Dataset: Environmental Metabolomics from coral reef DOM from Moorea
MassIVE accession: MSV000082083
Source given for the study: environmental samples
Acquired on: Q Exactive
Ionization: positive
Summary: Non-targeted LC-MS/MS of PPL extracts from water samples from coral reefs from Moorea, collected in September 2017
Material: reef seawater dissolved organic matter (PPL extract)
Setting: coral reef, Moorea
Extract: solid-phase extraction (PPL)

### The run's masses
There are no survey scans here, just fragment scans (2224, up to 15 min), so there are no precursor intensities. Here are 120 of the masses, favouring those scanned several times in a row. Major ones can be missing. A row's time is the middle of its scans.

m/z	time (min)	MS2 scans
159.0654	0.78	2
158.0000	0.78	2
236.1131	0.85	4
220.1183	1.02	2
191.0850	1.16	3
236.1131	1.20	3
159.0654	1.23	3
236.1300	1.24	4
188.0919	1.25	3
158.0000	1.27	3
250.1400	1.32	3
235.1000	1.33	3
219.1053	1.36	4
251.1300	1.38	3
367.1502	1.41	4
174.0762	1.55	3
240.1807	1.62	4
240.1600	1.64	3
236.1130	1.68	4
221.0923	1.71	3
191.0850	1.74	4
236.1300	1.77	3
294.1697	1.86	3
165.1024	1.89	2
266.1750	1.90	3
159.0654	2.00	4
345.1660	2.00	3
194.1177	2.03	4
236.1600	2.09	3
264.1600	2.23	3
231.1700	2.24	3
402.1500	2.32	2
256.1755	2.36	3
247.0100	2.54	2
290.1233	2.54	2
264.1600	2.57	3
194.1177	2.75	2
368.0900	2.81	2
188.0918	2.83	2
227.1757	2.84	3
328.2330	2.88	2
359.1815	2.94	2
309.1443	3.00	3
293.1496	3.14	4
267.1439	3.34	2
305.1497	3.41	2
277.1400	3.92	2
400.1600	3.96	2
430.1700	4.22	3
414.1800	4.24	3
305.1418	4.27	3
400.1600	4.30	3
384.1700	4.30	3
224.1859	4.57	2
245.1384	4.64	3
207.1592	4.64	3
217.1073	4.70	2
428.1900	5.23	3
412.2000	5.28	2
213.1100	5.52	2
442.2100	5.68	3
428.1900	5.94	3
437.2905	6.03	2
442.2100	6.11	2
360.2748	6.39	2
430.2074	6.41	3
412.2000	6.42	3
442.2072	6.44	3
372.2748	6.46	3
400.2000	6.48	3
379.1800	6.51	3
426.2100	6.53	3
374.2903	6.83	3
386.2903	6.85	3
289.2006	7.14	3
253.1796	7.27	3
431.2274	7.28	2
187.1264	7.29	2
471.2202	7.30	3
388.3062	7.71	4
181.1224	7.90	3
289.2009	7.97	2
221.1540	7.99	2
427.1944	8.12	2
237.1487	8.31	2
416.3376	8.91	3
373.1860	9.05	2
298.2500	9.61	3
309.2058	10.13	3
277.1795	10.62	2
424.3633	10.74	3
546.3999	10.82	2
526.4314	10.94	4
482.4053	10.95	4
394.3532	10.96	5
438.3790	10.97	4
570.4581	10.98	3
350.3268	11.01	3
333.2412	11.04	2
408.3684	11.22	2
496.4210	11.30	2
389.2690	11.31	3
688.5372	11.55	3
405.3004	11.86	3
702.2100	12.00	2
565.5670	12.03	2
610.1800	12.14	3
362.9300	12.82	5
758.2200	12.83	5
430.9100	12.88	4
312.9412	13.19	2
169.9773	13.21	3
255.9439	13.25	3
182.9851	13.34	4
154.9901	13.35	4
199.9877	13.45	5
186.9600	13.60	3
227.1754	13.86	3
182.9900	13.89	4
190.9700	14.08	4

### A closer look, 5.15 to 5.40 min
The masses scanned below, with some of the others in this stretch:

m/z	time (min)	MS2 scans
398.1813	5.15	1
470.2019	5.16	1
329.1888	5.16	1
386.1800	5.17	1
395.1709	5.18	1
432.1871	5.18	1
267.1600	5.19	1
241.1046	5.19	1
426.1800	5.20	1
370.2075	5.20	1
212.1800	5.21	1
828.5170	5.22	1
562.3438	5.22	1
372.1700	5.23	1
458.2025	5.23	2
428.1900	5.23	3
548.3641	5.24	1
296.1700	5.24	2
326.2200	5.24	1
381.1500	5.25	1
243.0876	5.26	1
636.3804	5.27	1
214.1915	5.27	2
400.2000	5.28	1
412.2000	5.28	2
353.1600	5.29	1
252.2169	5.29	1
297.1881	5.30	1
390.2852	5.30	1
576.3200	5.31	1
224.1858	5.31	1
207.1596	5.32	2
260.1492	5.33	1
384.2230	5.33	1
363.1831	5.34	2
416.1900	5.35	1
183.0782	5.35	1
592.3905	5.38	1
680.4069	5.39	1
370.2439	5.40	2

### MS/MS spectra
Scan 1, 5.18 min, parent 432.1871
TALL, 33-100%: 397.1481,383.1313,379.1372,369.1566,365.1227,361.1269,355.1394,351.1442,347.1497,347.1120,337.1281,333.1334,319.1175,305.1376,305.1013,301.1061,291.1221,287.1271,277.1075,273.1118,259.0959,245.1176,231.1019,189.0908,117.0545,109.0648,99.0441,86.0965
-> Ion formula C19H30NO10+; adduct and structure open. (p = 0.95).
Peak formulas, by exact mass: 99.0441 = C5H7O2+; 109.0648 = C7H9O+; 117.0545 = C5H9O3+; 189.0908 = C12H13O2+; 231.1019 = C14H15O3+; 273.1118 = C16H17O4+; 287.1271 = C17H19O4+; 291.1221 = C16H19O5+; 301.1061 = C17H17O5+; 305.1013 = C16H17O6+; 305.1376 = C17H21O5+; 319.1175 = C17H19O6+; 333.1334 = C18H21O6+; 337.1281 = C17H21O7+; 347.1120 = C18H19O7+; 351.1442 = C18H23O7+; 355.1394 = C17H23O8+; 365.1227 = C18H21O8+; 397.1481 = C19H25O9+

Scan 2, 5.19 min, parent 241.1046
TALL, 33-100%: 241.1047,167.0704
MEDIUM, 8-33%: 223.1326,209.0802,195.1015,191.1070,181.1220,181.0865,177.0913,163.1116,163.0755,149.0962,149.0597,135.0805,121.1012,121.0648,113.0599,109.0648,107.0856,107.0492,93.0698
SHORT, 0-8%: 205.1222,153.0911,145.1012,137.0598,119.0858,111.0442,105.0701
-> C10H18NaO5+; most likely C10H18O5 as [M+Na]+. No structure assigned. (p = 0.87).
Peak formulas, by exact mass: 93.0698 = C7H9+; 105.0701 = C8H9+; 107.0492 = C7H7O+; 107.0856 = C8H11+; 109.0648 = C7H9O+; 111.0442 = C6H7O2+; 113.0599 = C6H9O2+; 119.0858 = C9H11+; 121.0648 = C8H9O+; 121.1012 = C9H13+; 135.0805 = C9H11O+; 137.0598 = C8H9O2+; 149.0597 = C9H9O2+; 149.0962 = C10H13O+; 153.0911 = C9H13O2+; 163.0755 = C10H11O2+; 167.0704 = C9H11O3+; 181.0865 = C10H13O3+; 241.1047 = precursor

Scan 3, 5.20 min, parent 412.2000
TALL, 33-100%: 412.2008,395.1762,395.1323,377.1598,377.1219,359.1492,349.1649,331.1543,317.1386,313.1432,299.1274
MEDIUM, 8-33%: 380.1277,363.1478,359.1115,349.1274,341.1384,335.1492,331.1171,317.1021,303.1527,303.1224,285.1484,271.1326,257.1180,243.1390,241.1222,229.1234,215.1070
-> Unknown.

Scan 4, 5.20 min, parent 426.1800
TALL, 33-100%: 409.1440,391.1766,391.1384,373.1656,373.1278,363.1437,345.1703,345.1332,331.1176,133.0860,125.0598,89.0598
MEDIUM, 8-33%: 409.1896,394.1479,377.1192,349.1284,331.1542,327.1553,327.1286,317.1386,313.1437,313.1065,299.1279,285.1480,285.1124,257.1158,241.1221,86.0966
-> Fragments with one fitting formula: 133.0860 C6H13O3+, 125.0598 C7H9O2+, 89.0598 C4H9O2+, 86.0966 C5H12N+. Commonly read as 133.0860 (polyethylene glycol unit), 89.0598 (polyethylene glycol unit), 86.0966 (leucine or isoleucine immonium), though other structures fit.

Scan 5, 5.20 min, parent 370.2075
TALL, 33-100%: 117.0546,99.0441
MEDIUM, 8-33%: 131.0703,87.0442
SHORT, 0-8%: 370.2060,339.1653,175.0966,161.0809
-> [M+NH4]+ of C15H28O9; a weak lead is COC(=O)CCOCCOCCOCCOCCOCCC(=O)O or something close to it. (p = 0.51). Likely class: Carboxylic acids and derivatives.
Ranked candidates for C15H28O9 [M+NH4]+: COC(=O)CCOCCOCCOCCOCCOCCC(=O)O: 0.36; COC(=O)CCOCCOCCOCCOCCOCC(=O)OC: 0.16; something else: 0.48
Peak formulas, by exact mass: 87.0442 = C4H7O2+; 99.0441 = C5H7O2+; 117.0546 = C5H9O3+; 131.0703 = C6H11O3+; 161.0809 = C7H13O4+; 370.2060 = precursor

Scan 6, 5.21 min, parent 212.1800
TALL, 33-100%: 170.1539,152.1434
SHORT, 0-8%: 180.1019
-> No confident match or formula.

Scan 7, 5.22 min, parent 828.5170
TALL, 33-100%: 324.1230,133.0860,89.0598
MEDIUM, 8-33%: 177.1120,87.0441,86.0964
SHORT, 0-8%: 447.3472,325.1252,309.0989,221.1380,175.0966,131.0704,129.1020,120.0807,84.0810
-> Tentative composition C36H78NO19+. (p = 0.81). Likely class: Organooxygen compounds.
Peak formulas, by exact mass: 87.0441 = C4H7O2+; 89.0598 = C4H9O2+; 131.0704 = C6H11O3+; 133.0860 = C6H13O3+; 177.1120 = C8H17O4+; 324.1230 = C19H18NO4+

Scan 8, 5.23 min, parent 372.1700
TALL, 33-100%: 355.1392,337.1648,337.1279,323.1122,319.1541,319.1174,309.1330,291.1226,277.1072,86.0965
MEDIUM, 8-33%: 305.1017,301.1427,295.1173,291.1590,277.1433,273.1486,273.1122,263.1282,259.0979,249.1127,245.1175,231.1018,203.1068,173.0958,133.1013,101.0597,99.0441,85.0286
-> Reads as calcium adduct ion (CaC16H30NO6+). (p = 0.80)

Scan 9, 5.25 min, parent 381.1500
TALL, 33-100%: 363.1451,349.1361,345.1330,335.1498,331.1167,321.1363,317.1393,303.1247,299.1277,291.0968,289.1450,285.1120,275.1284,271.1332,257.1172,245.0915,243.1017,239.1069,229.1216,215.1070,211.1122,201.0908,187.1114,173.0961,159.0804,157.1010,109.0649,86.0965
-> Reads as calcium adduct ion (CaC14H31NO6S+). (p = 0.60)

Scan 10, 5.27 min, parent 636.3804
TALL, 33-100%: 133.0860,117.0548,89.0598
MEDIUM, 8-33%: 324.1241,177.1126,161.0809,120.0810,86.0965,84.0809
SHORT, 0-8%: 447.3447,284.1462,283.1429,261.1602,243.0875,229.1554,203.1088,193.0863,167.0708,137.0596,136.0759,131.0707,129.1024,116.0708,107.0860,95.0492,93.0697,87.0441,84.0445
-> Ion formula C27H58NO15+; adduct and structure open. (p = 0.98). Likely class: Carboxylic acids and derivatives.
Peak formulas, by exact mass: 87.0441 = C4H7O2+; 89.0598 = C4H9O2+; 117.0548 = C5H9O3+; 133.0860 = C6H13O3+; 161.0809 = C7H13O4+; 177.1126 = C8H17O4+; 324.1241 = C19H18NO4+

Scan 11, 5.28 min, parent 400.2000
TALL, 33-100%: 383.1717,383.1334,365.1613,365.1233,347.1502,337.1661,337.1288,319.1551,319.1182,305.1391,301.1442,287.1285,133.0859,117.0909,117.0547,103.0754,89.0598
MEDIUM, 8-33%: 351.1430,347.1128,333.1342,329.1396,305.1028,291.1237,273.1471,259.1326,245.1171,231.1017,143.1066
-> Fragments with one fitting formula: 143.1066 C8H15O2+, 133.0859 C6H13O3+, 117.0909 C6H13O2+, 117.0547 C5H9O3+, 103.0754 C5H11O2+, 89.0598 C4H9O2+. Commonly read as 133.0859 (polyethylene glycol unit), 89.0598 (polyethylene glycol unit), though other structures fit.

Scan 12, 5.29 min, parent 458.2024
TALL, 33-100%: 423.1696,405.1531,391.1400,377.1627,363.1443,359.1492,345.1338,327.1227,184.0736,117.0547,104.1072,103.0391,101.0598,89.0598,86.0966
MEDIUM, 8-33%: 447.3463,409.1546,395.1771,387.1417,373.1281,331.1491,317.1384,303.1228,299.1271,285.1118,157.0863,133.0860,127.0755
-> Fragments with one fitting formula: 157.0863 C8H13O3+, 133.0860 C6H13O3+, 127.0755 C7H11O2+, 117.0547 C5H9O3+, 104.1072 C5H14NO+, 103.0391 C4H7O3+, 101.0598 C5H9O2+, 89.0598 C4H9O2+, 86.0966 C5H12N+. Commonly read as 133.0860 (polyethylene glycol unit), 104.1072 (choline), 89.0598 (polyethylene glycol unit), though other structures fit.

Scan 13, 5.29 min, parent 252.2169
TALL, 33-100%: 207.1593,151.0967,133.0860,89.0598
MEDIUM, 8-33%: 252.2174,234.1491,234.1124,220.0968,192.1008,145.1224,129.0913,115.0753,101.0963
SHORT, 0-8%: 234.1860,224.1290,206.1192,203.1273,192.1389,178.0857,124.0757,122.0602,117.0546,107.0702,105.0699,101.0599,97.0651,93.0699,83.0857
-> C12H30NO4+; most likely C12H26O4 as [M+NH4]+. No structure assigned. (p = 0.92). Likely class: Organooxygen compounds.
Peak formulas, by exact mass: 83.0857 = C6H11+; 89.0598 = C4H9O2+; 101.0599 = C5H9O2+; 101.0963 = C6H13O+; 115.0753 = C6H11O2+; 117.0546 = C5H9O3+; 129.0913 = C7H13O2+; 133.0860 = C6H13O3+; 151.0967 = C6H15O4+; 207.1593 = C10H23O4+; 252.2174 = precursor

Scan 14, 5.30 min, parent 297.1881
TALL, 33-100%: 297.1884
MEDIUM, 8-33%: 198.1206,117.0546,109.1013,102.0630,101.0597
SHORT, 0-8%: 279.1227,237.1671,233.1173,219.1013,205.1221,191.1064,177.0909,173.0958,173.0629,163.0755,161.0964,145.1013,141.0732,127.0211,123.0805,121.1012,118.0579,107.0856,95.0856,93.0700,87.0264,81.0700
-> Losses from the precursor: C2H4O2 to 237.1671. Fragments with one fitting formula: 123.0805 C8H11O+, 121.1012 C9H13+, 109.1013 C8H13+, 107.0856 C8H11+, 101.0597 C5H9O2+, 95.0856 C7H11+, 93.0700 C7H9+, 81.0700 C6H9+.

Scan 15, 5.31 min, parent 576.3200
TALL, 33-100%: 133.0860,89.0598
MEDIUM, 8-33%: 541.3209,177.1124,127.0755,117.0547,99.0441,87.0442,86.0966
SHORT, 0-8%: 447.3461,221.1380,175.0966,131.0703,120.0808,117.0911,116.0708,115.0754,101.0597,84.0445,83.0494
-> C24H50NO14+; most likely C24H46O14 as [M+NH4]+. No structure assigned. (p = 0.77).
Ranked candidates for C24H46O14 [M+NH4]+: O=C(O)CCOCCOCCOCCOCCOCCOCCOCCOCCOCCOCCC(=O)O: 0.37; something else: 0.63
Peak formulas, by exact mass: 87.0442 = C4H7O2+; 89.0598 = C4H9O2+; 99.0441 = C5H7O2+; 101.0597 = C5H9O2+; 117.0547 = C5H9O3+; 127.0755 = C7H11O2+; 131.0703 = C6H11O3+; 133.0860 = C6H13O3+; 177.1124 = C8H17O4+

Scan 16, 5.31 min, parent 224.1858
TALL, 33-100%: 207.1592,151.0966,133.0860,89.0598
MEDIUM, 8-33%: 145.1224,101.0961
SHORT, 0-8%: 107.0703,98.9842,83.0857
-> Triethylene glycol monobutyl ether, CCCCOCCOCCOCCO; C10H22O4, [M+NH4]+. No standard was run. (p = 0.96). Likely class: Organooxygen compounds.
Ranked candidates for C10H22O4 [M+NH4]+: Triethylene glycol monobutyl ether, CCCCOCCOCCOCCO: 0.96; something else: 0.04
Peak formulas, by exact mass: 83.0857 = C6H11+; 89.0598 = C4H9O2+ (piece *CCOCCO); 101.0961 = C6H13O+ (piece *CCOCCCC); 145.1224 = C8H17O2+ (piece *CCOCCOCCCC); 151.0966 = C6H15O4+ (piece *OCCOCCOCCO); 207.1592 = C10H23O4+

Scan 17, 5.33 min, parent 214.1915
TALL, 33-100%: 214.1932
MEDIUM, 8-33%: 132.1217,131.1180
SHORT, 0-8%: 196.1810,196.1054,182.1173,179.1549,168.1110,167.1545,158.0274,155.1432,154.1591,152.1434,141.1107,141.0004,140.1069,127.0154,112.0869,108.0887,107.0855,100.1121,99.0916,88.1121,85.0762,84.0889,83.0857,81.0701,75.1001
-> Losses from the precursor: H2O to 196.1810. Fragments with one fitting formula: 167.1545 C10H19N2+, 155.1432 C10H19O+, 154.1591 C10H20N+, 140.1069 C8H14NO+, 131.1180 C6H15N2O+, 100.1121 C6H14N+, 99.0916 C5H11N2+, 85.0762 C4H9N2+, 83.0857 C6H11+.

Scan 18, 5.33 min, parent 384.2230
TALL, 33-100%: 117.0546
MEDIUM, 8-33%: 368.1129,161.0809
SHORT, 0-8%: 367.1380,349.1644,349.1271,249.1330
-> C16H34NO9+; most likely C16H30O9 as [M+NH4]+. No structure assigned. This scan alone may not settle the call. (p = 0.76).
Peak formulas, by exact mass: 117.0546 = C5H9O3+; 161.0809 = C7H13O4+

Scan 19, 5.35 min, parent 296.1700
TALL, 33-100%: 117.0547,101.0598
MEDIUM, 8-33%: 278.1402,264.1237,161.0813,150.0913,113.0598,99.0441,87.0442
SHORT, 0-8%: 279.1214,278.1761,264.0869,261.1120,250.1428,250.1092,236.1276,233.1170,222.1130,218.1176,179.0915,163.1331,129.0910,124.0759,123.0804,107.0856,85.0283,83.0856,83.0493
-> C12H26NO7+; most likely C12H22O7 as [M+NH4]+. No structure assigned. This scan alone may not settle the call. (p = 0.90).
Peak formulas, by exact mass: 87.0442 = C4H7O2+; 99.0441 = C5H7O2+; 101.0598 = C5H9O2+; 113.0598 = C6H9O2+; 117.0547 = C5H9O3+; 129.0910 = C7H13O2+; 150.0913 = C9H12NO+; 161.0813 = C7H13O4+; 163.1331 = C8H19O3+; 179.0915 = C7H15O5+

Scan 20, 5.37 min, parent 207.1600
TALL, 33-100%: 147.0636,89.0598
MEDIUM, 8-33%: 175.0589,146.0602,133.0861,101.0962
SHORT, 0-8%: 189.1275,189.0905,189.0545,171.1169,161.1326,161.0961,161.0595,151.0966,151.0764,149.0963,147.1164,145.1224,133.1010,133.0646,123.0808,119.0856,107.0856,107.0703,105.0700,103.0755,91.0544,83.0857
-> Appears at about the same time as scan 16, and together they fit one molecule, C10H22O4, as [M+NH4]+ there and [M+H]+ here. [M+H]+ of C10H22O4; a weak lead is Triethylene glycol monobutyl ether, CCCCOCCOCCOCCO or something close to it. (p = 0.66). Likely class: Organooxygen compounds.
Ranked candidates for C10H22O4 [M+H]+: Triethylene glycol monobutyl ether, CCCCOCCOCCOCCO: 0.13; something else: 0.87
Peak formulas, by exact mass: 83.0857 = C6H11+; 89.0598 = C4H9O2+; 101.0962 = C6H13O+; 103.0755 = C5H11O2+; 105.0700 = C8H9+; 107.0703 = C4H11O3+; 119.0856 = C9H11+; 133.0861 = C6H13O3+; 151.0966 = C6H15O4+

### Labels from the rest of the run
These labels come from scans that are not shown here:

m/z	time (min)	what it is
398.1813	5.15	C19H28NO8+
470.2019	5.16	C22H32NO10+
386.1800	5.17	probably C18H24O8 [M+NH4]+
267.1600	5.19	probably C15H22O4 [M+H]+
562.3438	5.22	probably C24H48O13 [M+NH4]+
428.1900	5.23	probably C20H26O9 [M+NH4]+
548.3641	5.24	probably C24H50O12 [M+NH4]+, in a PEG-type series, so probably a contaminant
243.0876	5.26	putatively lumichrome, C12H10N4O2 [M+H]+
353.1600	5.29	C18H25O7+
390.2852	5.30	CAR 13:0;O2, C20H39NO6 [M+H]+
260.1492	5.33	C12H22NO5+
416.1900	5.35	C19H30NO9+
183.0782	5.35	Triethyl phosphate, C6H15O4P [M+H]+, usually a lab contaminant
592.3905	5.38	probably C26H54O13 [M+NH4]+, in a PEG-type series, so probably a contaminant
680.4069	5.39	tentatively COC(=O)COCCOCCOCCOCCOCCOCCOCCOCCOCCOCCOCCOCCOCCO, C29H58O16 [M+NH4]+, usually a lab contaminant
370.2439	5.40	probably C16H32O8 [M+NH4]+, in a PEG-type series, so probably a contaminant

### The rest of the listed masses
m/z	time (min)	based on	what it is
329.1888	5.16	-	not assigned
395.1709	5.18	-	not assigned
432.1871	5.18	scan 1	C19H30NO10+
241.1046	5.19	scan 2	probably C10H18O5 [M+Na]+
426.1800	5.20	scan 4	not assigned
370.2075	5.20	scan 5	tentatively COC(=O)CCOCCOCCOCCOCCOCCC(=O)O or an isomer, C15H28O9 [M+NH4]+, usually a lab contaminant
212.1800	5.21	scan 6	not assigned
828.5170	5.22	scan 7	tentatively C36H78NO19+
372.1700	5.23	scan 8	probably a calcium adduct ion
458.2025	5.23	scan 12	not assigned
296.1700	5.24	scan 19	probably C12H22O7 [M+NH4]+
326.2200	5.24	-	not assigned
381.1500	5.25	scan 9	probably a calcium adduct ion
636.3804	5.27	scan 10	C27H58NO15+, in a PEG-type series, so probably a contaminant
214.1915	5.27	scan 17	not assigned
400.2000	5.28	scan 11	not assigned
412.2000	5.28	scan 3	not assigned
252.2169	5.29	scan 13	probably C12H26O4 [M+NH4]+
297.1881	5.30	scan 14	not assigned
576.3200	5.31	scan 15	probably C24H46O14 [M+NH4]+
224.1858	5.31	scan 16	Triethylene glycol monobutyl ether, C10H22O4 [M+NH4]+, usually a lab contaminant
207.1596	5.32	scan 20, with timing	probably [M+H]+ of the molecule that gives 224.1858 (Triethylene glycol monobutyl ether), usually a lab contaminant
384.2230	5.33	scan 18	probably C16H30O9 [M+NH4]+
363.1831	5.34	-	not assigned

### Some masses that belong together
- At 5.31 min, 2 masses probably come from one molecule, Triethylene glycol monobutyl ether (C10H22O4), usually a lab contaminant: 224.1858 [M+NH4]+ and 207.1596 [M+H]+.